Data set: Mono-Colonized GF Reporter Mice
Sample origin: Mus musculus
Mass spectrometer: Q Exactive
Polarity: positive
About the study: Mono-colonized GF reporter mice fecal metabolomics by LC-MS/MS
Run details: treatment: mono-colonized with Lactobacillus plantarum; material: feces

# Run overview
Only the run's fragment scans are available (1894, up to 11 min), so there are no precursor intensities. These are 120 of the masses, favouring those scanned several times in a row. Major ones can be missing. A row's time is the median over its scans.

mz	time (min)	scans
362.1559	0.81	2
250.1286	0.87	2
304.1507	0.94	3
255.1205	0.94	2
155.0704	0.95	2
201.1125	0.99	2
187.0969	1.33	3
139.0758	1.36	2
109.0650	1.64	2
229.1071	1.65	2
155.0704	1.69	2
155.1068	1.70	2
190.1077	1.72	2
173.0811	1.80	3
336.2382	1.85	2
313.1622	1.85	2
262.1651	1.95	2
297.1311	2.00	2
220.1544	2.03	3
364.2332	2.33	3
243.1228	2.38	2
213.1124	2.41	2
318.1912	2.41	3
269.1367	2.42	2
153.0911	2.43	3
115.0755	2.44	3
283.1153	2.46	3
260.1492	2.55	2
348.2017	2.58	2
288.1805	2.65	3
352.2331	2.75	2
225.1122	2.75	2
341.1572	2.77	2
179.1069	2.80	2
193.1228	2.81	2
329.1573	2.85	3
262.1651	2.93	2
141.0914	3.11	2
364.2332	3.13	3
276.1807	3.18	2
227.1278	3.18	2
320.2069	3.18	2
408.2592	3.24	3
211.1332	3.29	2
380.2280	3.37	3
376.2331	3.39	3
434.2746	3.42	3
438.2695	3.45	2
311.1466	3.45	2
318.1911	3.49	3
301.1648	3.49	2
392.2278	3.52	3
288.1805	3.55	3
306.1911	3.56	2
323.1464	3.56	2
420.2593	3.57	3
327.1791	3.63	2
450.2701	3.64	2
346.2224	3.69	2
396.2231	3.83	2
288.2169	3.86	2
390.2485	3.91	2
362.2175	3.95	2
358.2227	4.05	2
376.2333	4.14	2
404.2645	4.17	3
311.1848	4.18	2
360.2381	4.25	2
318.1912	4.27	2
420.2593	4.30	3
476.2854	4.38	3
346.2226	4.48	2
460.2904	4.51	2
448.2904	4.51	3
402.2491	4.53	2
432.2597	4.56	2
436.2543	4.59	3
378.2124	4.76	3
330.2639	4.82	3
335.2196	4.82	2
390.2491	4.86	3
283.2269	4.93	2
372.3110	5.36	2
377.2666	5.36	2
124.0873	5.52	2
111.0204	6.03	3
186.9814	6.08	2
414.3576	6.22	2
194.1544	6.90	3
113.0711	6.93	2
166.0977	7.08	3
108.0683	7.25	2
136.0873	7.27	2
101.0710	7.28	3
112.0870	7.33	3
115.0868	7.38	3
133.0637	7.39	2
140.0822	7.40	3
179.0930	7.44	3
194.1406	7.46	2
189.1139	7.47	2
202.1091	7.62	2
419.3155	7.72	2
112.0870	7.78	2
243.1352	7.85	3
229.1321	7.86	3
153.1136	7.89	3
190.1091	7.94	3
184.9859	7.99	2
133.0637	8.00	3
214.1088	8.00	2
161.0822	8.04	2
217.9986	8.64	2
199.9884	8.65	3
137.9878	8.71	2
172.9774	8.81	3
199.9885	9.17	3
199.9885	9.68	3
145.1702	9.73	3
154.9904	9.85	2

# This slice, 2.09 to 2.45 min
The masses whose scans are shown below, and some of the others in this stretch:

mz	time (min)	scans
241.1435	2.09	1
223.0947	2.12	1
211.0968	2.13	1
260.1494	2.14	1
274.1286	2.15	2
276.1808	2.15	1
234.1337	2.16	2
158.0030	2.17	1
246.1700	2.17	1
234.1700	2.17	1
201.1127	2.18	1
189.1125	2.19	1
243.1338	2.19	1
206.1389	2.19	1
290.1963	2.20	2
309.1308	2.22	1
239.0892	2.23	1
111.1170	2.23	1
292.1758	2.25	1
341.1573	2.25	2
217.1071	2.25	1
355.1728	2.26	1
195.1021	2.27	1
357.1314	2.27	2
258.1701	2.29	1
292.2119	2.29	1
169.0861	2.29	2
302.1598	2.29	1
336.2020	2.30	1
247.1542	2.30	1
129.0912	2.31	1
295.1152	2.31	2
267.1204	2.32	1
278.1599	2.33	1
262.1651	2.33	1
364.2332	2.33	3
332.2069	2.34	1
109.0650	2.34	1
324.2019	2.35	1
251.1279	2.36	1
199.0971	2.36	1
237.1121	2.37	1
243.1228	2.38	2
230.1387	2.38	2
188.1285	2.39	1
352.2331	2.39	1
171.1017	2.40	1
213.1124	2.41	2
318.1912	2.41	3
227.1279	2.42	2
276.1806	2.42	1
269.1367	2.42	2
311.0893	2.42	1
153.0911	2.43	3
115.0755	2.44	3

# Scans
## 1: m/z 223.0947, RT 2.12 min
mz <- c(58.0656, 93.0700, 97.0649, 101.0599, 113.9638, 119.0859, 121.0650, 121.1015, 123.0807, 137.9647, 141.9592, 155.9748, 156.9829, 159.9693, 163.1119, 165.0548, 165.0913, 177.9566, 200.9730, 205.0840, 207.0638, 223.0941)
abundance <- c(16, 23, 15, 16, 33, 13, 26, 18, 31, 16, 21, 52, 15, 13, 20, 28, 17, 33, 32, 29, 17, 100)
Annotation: Best ion formula, uncertain: C10H16NaO4+. Another ion of the same compound would help confirm this.

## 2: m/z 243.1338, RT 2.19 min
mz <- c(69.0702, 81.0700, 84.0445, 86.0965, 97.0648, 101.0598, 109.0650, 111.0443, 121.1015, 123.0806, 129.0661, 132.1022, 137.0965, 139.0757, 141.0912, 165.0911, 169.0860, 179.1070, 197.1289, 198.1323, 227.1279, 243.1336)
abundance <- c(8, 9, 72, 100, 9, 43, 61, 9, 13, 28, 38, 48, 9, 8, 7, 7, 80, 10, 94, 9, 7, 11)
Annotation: Fragments: 197.1289 C10H17N2O2+, 169.0860 C9H13O3+, 86.0965 C5H12N+. Likely formula C11H18N2O4 ([M+H]+, ion C11H19N2O4+). Confidence 0.88. Class: Carboxylic acids and derivatives.
Ranked candidates for C11H18N2O4 [M+H]+:
  Pyroglutamylleucine, CC(C)CC(NC(=O)C1CCC(=O)N1)C(=O)O, p=0.13
  CC(C)CC1NC(=O)C(CCC(=O)O)NC1=O, p=0.03
  other, p=0.84

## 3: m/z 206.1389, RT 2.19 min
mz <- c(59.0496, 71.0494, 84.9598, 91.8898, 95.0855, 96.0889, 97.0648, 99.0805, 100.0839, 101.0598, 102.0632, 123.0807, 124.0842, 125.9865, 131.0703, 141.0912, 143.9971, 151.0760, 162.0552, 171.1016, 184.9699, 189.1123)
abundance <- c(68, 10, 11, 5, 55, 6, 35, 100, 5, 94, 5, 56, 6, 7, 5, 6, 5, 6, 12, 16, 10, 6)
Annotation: Fragment formulas: 101.0598 C5H9O2+, 99.0805 C6H11O+, 59.0496 C3H7O+. Likely formula C9H16O4 ([M+NH4]+, ion C9H20NO4+). Confidence 0.96.

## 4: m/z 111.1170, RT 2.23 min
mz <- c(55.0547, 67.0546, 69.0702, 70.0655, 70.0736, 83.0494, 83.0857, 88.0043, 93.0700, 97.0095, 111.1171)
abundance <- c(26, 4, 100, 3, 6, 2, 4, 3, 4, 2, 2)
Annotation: Likely formula C8H16O ([M+H-H2O]+, ion C8H15+). This scan alone may not settle the call. Confidence 0.85.
Ranked candidates for C8H16O [M+H-H2O]+:
  1-Octen-3-ol, C=CC(O)CCCCC, p=0.22
  other, p=0.78

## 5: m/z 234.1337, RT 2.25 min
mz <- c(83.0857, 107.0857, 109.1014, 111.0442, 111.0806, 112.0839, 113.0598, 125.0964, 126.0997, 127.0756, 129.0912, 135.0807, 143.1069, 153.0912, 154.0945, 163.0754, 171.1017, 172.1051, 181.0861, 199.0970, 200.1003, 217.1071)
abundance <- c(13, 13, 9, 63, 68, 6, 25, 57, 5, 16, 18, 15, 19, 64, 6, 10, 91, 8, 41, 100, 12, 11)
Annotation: Ion formula C10H20NO5+; adduct and structure open. Confidence 1.00.

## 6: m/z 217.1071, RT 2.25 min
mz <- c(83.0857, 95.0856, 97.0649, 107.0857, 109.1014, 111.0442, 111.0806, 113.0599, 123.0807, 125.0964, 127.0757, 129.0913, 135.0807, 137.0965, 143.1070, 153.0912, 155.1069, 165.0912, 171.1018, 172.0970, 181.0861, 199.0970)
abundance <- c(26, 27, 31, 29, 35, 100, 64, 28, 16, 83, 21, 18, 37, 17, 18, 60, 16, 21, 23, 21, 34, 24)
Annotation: Peaks explained: 153.0912 C9H13O2+, 135.0807 C9H11O+, 125.0964 C8H13O+, 111.0806 C7H11O+, 111.0442 C6H7O2+, 109.1014 C8H13+. Likely formula C10H16O5 ([M+H]+, ion C10H17O5+). Confidence 0.94.

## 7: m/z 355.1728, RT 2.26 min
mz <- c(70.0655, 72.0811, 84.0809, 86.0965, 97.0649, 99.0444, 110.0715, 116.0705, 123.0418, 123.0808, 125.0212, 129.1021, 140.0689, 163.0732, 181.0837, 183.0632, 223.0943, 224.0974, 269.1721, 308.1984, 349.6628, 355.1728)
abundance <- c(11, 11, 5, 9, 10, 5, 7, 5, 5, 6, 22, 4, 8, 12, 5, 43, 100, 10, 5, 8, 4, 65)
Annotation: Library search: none. Candidate ion formulas, none certain: C14H23N6O5+ 0.20. Small ions: 110.0715 C5H8N3+, 97.0649 C6H9O+, 86.0965 C5H12N+, 72.0811 C4H10N+, 70.0655 C4H8N+.

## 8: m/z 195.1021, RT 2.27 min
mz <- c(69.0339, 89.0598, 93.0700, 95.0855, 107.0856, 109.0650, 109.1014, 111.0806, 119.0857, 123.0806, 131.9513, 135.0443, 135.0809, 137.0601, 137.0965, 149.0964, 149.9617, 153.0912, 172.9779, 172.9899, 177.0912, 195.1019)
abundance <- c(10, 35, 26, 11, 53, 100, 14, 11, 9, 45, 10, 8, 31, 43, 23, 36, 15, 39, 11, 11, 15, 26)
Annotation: Assigned product ions: 153.0912 C9H13O2+, 137.0601 C8H9O2+, 109.0650 C7H9O+, 107.0856 C8H11+. Ion formula C11H15O3+; adduct and structure open. Confidence 1.00.

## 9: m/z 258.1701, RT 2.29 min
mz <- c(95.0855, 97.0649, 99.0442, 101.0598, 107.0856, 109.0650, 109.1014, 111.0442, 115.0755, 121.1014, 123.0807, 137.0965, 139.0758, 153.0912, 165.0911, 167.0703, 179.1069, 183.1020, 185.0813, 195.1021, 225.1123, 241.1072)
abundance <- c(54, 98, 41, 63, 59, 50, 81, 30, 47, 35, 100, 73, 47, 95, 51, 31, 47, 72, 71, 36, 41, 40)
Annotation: Assigned ions: 153.0912 C9H13O2+, 109.1014 C8H13+, 97.0649 C6H9O+. Likely formula C13H20O4 ([M+NH4]+, ion C13H24NO4+). Confidence 0.82.

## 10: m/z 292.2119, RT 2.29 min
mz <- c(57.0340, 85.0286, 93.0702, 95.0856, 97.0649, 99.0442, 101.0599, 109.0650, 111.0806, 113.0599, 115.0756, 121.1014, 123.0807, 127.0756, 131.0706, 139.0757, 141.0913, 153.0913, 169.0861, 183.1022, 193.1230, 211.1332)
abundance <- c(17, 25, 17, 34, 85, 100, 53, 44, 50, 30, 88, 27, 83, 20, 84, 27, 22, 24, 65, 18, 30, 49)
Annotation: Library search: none. Candidate ion formulas, none certain: C14H30NO5+ 0.67. Top candidate: [M+NH4]+ of C14H26O5. Under C14H30NO5+: assigned ions: 131.0706 C6H11O3+, 115.0756 C6H11O2+, 111.0806 C7H11O+, 101.0599 C5H9O2+, 99.0442 C5H7O2+, 97.0649 C6H9O+.

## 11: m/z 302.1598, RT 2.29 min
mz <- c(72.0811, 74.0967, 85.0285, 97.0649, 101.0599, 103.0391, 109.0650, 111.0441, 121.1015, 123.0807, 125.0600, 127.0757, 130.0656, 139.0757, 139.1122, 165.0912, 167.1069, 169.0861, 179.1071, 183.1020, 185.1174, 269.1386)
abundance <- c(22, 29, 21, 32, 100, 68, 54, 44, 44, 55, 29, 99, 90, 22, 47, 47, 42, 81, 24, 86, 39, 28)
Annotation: Best ion formula, uncertain: C14H24NO6+. Confidence 0.79.

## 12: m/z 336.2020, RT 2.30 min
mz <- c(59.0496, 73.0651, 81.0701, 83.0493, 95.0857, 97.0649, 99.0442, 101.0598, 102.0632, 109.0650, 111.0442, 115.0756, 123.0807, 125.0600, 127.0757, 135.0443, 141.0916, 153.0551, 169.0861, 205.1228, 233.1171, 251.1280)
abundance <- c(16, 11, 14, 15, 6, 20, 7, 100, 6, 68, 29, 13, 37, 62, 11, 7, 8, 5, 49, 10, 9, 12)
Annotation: Assigned ions: 169.0861 C9H13O3+, 125.0600 C7H9O2+, 111.0442 C6H7O2+, 109.0650 C7H9O+, 101.0598 C5H9O2+, 97.0649 C6H9O+. Likely formula C15H26O7 ([M+NH4]+, ion C15H30NO7+). Confidence 0.99.

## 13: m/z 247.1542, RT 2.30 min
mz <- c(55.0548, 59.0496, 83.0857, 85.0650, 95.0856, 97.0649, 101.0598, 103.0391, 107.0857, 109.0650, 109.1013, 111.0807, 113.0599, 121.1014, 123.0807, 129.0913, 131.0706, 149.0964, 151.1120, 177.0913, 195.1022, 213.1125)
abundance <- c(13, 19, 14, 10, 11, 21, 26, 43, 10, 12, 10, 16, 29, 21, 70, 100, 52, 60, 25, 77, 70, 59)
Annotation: Likely formula C12H22O5 ([M+H]+, ion C12H23O5+). Confidence 0.77.
Ranked candidates for C12H22O5 [M+H]+:
  CC1CCCC2(O1)OC(CCO)CC(O)C2O, p=0.10
  other, p=0.90

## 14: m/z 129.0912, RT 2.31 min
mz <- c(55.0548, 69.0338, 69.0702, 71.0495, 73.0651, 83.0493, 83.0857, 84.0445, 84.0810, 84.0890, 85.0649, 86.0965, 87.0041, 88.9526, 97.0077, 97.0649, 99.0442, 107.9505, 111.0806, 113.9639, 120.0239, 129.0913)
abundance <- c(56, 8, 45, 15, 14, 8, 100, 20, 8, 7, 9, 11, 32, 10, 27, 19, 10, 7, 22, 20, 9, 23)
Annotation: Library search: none. Formula: undetermined. Precursor loses H2O to 111.0806, CH4O to 97.0649, CH2O2 to 83.0857, C2H4O2 to 69.0702. Small ions: 111.0806 C7H11O+, 84.0445 C4H6NO+, 83.0857 C6H11+, 69.0702 C5H9+, 55.0548 C4H7+. Possible markers: 84.0445 (glutamate or glutamine fragment).

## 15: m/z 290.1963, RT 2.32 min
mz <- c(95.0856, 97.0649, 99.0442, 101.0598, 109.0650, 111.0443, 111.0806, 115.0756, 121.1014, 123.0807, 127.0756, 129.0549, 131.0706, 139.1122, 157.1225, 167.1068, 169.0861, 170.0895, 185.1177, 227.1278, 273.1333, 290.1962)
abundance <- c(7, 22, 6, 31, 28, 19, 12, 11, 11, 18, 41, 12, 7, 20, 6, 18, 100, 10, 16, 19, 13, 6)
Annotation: Fragment formulas: 139.1122 C9H15O+, 127.0756 C7H11O2+, 111.0443 C6H7O2+, 109.0650 C7H9O+, 101.0598 C5H9O2+, 97.0649 C6H9O+. Best ion formula, uncertain: C14H28NO5+. Confidence 0.55.

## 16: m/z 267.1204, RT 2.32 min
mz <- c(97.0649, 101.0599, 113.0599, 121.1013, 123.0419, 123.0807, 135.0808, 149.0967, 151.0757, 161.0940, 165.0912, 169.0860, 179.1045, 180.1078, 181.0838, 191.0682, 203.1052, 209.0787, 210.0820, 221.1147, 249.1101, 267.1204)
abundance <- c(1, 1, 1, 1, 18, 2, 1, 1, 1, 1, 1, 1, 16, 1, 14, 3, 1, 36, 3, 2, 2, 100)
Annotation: Assigned ions: 209.0787 C9H14NaO4+, 181.0838 C8H14NaO3+, 179.1045 C9H16NaO2+, 123.0419 C5H8NaO2+. Likely formula C12H20O5 ([M+Na]+, ion C12H20NaO5+). Confidence 0.76.

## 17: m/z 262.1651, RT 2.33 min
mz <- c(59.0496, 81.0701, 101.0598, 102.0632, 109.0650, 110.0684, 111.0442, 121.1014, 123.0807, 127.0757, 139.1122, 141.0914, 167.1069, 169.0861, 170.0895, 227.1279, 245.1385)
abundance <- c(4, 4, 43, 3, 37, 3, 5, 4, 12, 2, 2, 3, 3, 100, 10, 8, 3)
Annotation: Comes out with scan 16, and together they fit one molecule, C12H20O5, as [M+Na]+ there and [M+NH4]+ here. That would make the ion C12H24NO5+.

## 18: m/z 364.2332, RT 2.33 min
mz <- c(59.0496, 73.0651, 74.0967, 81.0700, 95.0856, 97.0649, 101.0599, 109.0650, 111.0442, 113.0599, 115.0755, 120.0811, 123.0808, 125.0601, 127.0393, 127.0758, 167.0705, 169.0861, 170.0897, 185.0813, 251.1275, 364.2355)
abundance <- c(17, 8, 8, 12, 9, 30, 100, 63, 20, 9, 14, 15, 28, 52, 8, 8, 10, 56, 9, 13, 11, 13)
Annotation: Assigned product ions: 169.0861 C9H13O3+, 109.0650 C7H9O+, 101.0599 C5H9O2+. Likely formula C17H30O7 ([M+NH4]+, ion C17H34NO7+). Confidence 0.93.

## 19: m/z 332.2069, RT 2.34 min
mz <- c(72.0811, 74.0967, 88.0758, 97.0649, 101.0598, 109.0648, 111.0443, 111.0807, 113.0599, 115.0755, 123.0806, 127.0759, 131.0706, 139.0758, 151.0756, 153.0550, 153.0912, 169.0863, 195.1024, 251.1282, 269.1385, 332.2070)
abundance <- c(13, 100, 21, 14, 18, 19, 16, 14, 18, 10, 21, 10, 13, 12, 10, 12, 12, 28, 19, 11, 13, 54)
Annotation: Best ion formula, uncertain: C16H30NO6+. This scan alone may not settle the call. Confidence 0.79.

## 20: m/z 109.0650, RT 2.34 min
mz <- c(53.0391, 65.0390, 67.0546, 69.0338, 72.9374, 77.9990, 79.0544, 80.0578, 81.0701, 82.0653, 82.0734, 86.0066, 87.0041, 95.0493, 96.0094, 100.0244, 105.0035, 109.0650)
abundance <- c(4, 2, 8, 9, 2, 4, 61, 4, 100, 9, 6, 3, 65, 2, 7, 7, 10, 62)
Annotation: Ion formula C7H9O+; adduct and structure open. This scan alone may not settle the call. Confidence 0.98.
Ranked candidates for C7H8O [M+H]+:
  Benzyl alcohol, OCc1ccccc1, p=0.06
  2-propenylfuran, CC=Cc1ccco1, p=0.04
  other, p=0.90

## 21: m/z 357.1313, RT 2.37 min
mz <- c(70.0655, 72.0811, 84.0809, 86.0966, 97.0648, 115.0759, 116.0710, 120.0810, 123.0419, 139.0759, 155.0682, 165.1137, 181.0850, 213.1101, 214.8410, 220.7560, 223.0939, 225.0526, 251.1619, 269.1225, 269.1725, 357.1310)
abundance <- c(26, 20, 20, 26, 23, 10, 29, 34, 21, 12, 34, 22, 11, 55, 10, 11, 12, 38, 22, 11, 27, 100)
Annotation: Comes out with scan 12, and together they fit one molecule, C15H26O7, as [M+NH4]+ there and [M+K]+ here. From this scan alone: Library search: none. Formula: undetermined. Small ions: 120.0810 C8H10N+, 116.0710 C5H10NO2+, 97.0648 C6H9O+, 86.0966 C5H12N+, 70.0655 C4H8N+. Possible markers: 120.0810 (phenylalanine immonium), 86.0966 (leucine or isoleucine immonium), 70.0655 (proline immonium).

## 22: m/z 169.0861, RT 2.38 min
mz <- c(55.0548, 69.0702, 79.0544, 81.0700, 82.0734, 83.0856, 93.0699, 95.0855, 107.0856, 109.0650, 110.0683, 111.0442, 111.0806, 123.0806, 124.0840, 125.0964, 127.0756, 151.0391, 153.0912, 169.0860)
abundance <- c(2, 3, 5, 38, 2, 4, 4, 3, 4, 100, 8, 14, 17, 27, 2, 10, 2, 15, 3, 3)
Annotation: Fragment formulas: 111.0806 C7H11O+, 109.0650 C7H9O+, 81.0700 C6H9+. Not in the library, but it fragments like 4-hydroxy-3-methylbenzoic acid (Cc1cc(C(=O)O)ccc1O) offset by +16.0313 = +CH4. Likely C9H12O3, observed as [M+H]+. The link is tentative.

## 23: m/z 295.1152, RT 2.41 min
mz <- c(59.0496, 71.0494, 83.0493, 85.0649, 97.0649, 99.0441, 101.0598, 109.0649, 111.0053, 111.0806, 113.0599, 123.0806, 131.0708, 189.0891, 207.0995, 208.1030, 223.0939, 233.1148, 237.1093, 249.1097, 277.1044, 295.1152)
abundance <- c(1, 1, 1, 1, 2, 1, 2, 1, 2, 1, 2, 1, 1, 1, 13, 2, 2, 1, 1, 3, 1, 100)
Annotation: Fragment formulas: 249.1097 C12H18NaO4+, 207.0995 C10H16NaO3+. Likely formula C13H20O6 ([M+Na]+, ion C13H20NaO6+). Confidence 0.96.

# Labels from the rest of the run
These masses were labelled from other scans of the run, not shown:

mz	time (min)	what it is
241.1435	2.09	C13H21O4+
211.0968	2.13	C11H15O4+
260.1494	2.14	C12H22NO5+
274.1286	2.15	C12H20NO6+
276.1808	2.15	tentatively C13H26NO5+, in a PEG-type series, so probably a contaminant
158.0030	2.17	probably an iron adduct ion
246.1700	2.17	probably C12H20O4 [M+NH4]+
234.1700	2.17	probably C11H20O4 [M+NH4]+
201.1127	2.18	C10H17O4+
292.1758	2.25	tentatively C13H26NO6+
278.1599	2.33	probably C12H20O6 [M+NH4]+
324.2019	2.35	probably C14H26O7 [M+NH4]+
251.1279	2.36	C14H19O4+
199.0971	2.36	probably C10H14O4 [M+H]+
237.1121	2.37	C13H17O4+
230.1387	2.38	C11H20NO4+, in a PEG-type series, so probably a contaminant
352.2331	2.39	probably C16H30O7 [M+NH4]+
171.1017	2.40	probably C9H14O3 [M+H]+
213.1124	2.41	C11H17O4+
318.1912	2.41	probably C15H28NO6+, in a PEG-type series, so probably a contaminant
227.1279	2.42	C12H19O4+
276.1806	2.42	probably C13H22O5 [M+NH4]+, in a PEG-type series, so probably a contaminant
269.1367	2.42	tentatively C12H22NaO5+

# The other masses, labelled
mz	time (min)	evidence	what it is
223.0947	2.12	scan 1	tentatively C10H16NaO4+, in a PEG-type series, so probably a contaminant
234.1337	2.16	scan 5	C10H20NO5+
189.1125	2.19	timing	probably [M+H]+ of the molecule that gives 206.1389 (C9H16O4)
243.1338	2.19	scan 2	probably C11H18N2O4 [M+H]+
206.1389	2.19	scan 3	probably C9H16O4 [M+NH4]+
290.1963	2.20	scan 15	tentatively C14H28NO5+
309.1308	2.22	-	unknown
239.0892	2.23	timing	probably [M+Na]+ of the molecule that gives 217.1071 (C10H16O5)
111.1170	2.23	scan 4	probably C8H16O [M+H-H2O]+
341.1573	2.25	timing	probably [M+Na]+ of the molecule that gives 336.2020 (C15H26O7)
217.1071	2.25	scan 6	probably C10H16O5 [M+H]+
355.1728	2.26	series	probably a PEG-type polymer or detergent, one of a series with steps of C2H4O
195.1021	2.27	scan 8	C11H15O3+
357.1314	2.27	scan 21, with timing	probably [M+K]+ of the molecule that gives 336.2020 (C15H26O7)
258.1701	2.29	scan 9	probably C13H20O4 [M+NH4]+
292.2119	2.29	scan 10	unknown
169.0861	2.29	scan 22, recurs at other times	probably C9H12O3 [M+H]+ (perhaps background, or a peak's tail)
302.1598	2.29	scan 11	tentatively C14H24NO6+
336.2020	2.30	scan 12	probably C15H26O7 [M+NH4]+
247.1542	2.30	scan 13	probably C12H22O5 [M+H]+
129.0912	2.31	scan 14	unknown
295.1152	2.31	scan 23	probably C13H20O6 [M+Na]+
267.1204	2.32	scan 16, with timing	probably [M+Na]+ of the molecule that gives 262.1651 (C12H20O5)
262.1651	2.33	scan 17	probably C12H20O5 [M+NH4]+
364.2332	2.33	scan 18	probably C17H30O7 [M+NH4]+, in a PEG-type series, so probably a contaminant
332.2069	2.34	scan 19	tentatively C16H30NO6+, in a PEG-type series, so probably a contaminant
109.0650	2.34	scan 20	probably C7H9O+
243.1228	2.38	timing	probably [M+H-H2O]+ of the molecule that gives 278.1599 (C12H20O6)
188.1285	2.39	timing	probably [M+NH4]+ of the molecule that gives 171.1017 (C9H14O3)
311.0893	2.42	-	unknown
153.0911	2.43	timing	probably [M+H-H2O]+ of the molecule that gives 171.1017 (C9H14O3)
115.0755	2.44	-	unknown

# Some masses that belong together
- At 2.19 min, 2 masses probably come from one molecule, C9H16O4: 206.1389 [M+NH4]+ and 189.1125 [M+H]+.
- At 2.25 min, 2 masses probably come from one molecule, C10H16O5: 217.1071 [M+H]+ and 239.0892 [M+Na]+.
- At 2.30 min, 3 masses probably come from one molecule, C15H26O7: 336.2020 [M+NH4]+, 341.1573 [M+Na]+ and 357.1314 [M+K]+.
- At 2.33 min, 2 masses probably come from one molecule, C12H20O6: 278.1599 [M+NH4]+ and 243.1228 [M+H-H2O]+.
- At 2.33 min, 2 masses probably come from one molecule, C12H20O5: 262.1651 [M+NH4]+ and 267.1204 [M+Na]+.
- At 2.40 min, 3 masses probably come from one molecule, C9H14O3: 171.1017 [M+H]+, 188.1285 [M+NH4]+ and 153.0911 [M+H-H2O]+.